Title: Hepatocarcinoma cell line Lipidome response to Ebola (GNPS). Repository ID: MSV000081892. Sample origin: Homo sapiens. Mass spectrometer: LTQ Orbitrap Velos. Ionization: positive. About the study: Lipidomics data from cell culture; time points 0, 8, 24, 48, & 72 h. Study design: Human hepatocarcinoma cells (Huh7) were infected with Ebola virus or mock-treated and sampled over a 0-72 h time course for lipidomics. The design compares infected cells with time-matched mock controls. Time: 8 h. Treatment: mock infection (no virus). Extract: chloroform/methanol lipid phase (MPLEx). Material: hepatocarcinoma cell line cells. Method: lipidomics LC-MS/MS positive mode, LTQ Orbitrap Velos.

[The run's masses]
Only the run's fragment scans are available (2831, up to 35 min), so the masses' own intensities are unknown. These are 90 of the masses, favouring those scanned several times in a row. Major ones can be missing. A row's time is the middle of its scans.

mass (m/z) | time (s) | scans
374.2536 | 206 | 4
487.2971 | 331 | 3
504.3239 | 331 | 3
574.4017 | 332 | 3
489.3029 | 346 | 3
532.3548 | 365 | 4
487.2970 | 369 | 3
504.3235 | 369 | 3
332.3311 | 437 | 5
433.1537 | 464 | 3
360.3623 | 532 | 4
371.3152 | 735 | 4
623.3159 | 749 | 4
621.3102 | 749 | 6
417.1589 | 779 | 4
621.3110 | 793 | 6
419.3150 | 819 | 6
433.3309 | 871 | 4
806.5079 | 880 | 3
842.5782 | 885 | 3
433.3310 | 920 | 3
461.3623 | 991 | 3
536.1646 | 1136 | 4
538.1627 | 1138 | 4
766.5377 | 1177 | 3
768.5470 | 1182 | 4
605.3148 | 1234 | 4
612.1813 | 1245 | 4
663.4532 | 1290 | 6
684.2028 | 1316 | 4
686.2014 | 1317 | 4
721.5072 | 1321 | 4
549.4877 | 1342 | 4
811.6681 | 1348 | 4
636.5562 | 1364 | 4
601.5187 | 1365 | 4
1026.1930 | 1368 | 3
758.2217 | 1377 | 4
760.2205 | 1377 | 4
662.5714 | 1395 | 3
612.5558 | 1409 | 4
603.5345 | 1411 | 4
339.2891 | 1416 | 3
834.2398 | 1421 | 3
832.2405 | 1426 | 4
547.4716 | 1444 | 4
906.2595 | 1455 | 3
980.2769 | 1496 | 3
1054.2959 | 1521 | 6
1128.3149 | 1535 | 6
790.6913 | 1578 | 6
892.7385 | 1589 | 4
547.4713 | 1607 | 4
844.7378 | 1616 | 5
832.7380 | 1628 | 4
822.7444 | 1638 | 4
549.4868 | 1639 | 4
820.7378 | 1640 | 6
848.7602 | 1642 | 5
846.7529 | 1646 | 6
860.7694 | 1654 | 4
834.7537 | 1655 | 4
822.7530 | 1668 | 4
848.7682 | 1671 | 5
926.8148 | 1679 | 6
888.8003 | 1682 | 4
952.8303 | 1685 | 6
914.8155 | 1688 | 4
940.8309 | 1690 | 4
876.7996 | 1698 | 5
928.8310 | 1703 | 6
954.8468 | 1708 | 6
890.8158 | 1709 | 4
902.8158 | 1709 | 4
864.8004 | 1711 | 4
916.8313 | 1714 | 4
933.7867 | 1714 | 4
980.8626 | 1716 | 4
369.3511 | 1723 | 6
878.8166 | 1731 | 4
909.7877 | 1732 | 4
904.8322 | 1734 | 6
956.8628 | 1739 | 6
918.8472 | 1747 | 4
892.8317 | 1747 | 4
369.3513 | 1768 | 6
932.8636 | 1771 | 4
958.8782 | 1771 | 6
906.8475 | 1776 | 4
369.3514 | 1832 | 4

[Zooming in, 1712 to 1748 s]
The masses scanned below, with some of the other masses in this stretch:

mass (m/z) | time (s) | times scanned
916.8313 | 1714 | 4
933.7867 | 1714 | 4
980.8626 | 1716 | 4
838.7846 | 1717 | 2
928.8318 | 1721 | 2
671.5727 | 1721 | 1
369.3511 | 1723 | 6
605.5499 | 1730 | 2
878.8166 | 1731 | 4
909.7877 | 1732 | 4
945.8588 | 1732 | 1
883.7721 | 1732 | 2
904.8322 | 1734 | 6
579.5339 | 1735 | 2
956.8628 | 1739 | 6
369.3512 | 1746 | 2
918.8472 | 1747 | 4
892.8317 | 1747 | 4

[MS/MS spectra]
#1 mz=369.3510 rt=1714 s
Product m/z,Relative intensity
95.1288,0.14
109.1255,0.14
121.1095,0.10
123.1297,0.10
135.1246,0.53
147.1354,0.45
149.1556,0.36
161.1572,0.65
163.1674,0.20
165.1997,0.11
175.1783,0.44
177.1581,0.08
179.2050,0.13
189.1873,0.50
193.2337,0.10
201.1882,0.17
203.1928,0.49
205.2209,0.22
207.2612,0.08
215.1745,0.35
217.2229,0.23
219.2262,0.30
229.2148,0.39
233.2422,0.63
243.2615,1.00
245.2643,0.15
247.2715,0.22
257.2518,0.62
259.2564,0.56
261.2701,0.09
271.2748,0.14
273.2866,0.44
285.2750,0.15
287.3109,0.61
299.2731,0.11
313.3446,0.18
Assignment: The ion is C27H45+. This scan alone may not settle the call. Some main peaks are unassigned, so the spectrum may be mixed.

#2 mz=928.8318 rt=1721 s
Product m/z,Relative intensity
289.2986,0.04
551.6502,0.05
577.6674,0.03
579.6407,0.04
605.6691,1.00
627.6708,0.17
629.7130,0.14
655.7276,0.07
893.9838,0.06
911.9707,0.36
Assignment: Tentative composition C59H110NO6+.

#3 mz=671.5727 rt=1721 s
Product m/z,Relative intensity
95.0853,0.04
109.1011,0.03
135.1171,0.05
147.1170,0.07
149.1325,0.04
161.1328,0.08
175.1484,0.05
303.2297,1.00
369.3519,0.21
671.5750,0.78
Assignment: Tentatively the lipid CE 18:2 (C45H76O2, [M+Na]+).
Fragment ions:
  671.5750 C45H76NaO2+ precursor
  369.3519 C27H45+
  303.2297 C18H32NaO2+
  175.1484 C13H19+
  161.1328 C12H17+
  149.1325 C11H17+
  147.1170 C11H15+
  135.1171 C10H15+

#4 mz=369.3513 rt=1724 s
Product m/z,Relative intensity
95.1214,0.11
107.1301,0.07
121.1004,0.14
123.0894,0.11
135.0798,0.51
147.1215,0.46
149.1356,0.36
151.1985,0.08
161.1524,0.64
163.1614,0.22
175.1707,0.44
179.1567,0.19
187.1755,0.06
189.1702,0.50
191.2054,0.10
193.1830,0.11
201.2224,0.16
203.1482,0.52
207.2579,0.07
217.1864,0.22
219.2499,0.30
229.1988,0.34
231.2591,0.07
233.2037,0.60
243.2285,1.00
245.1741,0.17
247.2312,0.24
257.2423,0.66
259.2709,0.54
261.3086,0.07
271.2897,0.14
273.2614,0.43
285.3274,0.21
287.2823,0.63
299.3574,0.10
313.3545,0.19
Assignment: Tentative composition C27H45+. This scan alone may not settle the call. Some main peaks are unassigned, so the spectrum may be mixed.

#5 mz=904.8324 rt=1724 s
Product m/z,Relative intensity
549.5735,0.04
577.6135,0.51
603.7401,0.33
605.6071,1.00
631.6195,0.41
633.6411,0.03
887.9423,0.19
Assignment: The ion is C57H110NO6+. This scan alone may not settle the call.

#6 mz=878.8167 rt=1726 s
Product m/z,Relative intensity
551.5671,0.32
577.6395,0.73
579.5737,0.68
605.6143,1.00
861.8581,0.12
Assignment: Tentative composition C55H108NO6+.

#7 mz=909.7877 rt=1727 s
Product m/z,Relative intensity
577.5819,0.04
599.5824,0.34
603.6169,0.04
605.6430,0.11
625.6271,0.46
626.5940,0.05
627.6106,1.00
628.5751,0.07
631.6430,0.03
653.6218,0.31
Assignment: Ion C57H106NaO6+, likely [M+Na]+ of C57H106O6; structure open. Class: Glycerolipids. This scan alone may not settle the call.
Fragment ions:
  627.6106 C43H79O2+

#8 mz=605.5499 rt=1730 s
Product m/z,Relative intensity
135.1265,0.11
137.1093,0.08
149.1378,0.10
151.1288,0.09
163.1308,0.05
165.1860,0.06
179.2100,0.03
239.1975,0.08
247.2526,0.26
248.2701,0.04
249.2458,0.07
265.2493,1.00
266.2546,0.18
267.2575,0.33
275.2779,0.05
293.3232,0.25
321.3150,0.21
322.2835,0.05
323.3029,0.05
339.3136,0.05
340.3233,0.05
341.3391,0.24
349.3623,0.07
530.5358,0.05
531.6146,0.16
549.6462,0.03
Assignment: Tentative composition C39H73O4+.

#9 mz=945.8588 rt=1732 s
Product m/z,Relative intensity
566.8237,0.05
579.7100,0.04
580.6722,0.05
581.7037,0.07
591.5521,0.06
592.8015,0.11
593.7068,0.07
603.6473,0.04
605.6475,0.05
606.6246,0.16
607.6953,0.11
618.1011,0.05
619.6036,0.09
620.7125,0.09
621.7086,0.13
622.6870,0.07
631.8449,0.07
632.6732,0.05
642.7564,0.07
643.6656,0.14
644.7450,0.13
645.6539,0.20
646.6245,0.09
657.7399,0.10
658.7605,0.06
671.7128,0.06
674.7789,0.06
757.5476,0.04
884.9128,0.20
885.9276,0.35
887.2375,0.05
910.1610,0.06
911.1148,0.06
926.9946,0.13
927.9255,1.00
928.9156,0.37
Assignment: The ion is C59H113N2O6+. Another ion of the same compound would help confirm this. Some main peaks are unassigned, so the spectrum may be mixed.

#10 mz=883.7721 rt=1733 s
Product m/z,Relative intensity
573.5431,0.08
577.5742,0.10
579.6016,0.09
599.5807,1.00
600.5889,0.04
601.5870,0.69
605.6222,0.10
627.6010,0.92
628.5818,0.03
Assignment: The ion is C55H104NaO6+. This scan alone may not settle the call.

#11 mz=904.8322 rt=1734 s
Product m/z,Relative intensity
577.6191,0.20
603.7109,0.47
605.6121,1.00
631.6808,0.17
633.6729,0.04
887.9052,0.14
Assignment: Comes out with scan 7, and together they fit one molecule, C57H106O6, as [M+Na]+ there and [M+NH4]+ here. The ion is then C57H110NO6+.

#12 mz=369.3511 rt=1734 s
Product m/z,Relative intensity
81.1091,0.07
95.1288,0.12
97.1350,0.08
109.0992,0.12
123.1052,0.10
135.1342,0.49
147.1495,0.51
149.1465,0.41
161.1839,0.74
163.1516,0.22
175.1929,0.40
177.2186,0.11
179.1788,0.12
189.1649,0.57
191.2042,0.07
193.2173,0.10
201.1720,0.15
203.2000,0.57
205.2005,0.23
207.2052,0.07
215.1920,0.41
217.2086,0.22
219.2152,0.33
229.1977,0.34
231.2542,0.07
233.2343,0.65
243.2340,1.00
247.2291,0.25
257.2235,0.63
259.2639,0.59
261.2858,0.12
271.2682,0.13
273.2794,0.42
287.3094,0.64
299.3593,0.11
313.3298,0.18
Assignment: Tentative composition C27H45+. This scan alone may not settle the call. Some main peaks are unassigned, so the spectrum may be mixed.

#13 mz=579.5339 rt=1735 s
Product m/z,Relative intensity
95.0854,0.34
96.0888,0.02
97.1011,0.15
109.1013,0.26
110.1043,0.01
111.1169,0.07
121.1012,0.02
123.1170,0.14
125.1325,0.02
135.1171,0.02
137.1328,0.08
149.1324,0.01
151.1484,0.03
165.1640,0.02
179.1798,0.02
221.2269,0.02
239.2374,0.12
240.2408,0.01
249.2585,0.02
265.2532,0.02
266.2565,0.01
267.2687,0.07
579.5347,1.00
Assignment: The ion is C37H71O4+. Class: Glycerolipids.
Fragment ions:
  579.5347 C37H71O4+ precursor
  267.2687 C18H35O+
  265.2532 C18H33O+
  249.2585 C18H33+
  239.2374 C16H31O+
  221.2269 C16H29+
  179.1798 C13H23+
  165.1640 C12H21+
  151.1484 C11H19+
  137.1328 C10H17+
  135.1171 C10H15+
  125.1325 C9H17+
  123.1170 C9H15+
  121.1012 C9H13+
  111.1169 C8H15+
  109.1013 C8H13+
  97.1011 C7H13+
  95.0854 C7H11+

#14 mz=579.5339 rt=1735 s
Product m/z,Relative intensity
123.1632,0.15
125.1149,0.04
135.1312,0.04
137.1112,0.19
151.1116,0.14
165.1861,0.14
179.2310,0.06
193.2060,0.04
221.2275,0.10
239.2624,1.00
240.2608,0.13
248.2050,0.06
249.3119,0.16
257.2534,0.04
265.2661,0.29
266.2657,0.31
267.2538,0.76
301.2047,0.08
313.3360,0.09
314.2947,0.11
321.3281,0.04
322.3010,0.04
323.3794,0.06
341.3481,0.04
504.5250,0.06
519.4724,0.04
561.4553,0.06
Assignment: The ion is C37H71O4+. This scan alone may not settle the call.

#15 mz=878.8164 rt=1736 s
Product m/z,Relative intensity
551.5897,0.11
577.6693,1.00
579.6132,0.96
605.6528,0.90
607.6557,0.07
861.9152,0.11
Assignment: The ion is C55H108NO6+. This scan alone may not settle the call.

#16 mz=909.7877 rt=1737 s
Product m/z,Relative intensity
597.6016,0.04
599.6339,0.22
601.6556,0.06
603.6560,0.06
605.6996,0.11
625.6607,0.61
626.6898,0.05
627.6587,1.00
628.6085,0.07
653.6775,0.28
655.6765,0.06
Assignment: The ion is C57H106NaO6+. This scan alone may not settle the call.

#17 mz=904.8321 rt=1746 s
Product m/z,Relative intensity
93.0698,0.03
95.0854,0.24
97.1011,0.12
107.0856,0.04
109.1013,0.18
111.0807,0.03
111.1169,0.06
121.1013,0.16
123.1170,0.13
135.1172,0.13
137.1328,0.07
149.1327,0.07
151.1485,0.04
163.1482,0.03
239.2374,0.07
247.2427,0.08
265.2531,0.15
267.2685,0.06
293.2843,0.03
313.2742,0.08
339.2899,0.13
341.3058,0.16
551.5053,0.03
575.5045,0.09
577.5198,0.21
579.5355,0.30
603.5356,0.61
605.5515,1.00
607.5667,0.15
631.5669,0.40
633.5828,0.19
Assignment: This mass peaks at the same time as that of scan 7, and together they fit one molecule, C57H106O6, as [M+Na]+ there and [M+NH4]+ here. Lipid: TG 54:2 (C57H106O6, [M+NH4]+). Only the total of carbons and double bonds is known.
Fragment ions:
  633.5828 C41H77O4+
  631.5669 C41H75O4+
  607.5667 C39H75O4+
  605.5515 C39H73O4+
  603.5356 C39H71O4+
  579.5355 C37H71O4+
  577.5198 C37H69O4+
  575.5045 C37H67O4+
  341.3058 C21H41O3+
  339.2899 C21H39O3+
  313.2742 C19H37O3+
  267.2685 C18H35O+
  265.2531 C18H33O+
  247.2427 C18H31+
  239.2374 C16H31O+
  149.1327 C11H17+
  137.1328 C10H17+
  135.1172 C10H15+
  123.1170 C9H15+
  121.1013 C9H13+
  111.1169 C8H15+
  109.1013 C8H13+
  107.0856 C8H11+
  97.1011 C7H13+
  95.0854 C7H11+

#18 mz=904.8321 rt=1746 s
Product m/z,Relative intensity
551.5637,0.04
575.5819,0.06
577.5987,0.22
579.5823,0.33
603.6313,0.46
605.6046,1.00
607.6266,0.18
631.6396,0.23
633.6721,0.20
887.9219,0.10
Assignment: This mass peaks at the same time as that of scan 7, and together they fit one molecule, C57H106O6, as [M+Na]+ there and [M+NH4]+ here. So this ion is probably C57H110NO6+.

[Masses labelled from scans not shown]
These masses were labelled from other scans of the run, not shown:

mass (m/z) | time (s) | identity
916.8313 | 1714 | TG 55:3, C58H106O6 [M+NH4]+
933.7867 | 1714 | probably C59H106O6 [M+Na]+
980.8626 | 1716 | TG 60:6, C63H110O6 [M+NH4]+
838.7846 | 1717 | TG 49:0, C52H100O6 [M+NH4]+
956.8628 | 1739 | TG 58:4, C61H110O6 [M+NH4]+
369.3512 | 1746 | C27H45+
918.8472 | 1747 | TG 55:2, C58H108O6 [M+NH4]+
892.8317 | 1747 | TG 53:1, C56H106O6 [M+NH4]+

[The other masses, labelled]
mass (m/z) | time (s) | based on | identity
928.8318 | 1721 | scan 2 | tentatively C59H110NO6+
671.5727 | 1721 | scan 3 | tentatively CE 18:2, C45H76O2 [M+Na]+
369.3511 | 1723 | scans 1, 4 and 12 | probably C27H45+ (the spectrum may be mixed)
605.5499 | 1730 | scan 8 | tentatively C39H73O4+
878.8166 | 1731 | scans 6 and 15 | tentatively C55H108NO6+
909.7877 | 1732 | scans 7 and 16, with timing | probably [M+Na]+ of the molecule that gives 904.8322 (TG 54:2)
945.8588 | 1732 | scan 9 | probably C59H113N2O6+ (the spectrum may be mixed)
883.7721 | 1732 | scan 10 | probably C55H104NaO6+
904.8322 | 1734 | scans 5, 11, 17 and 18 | TG 54:2, C57H106O6 [M+NH4]+
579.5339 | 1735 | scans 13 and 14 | C37H71O4+

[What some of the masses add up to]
- At 1734 s, 2 masses probably come from one molecule, TG 54:2 (C57H106O6): 904.8322 [M+NH4]+ and 909.7877 [M+Na]+.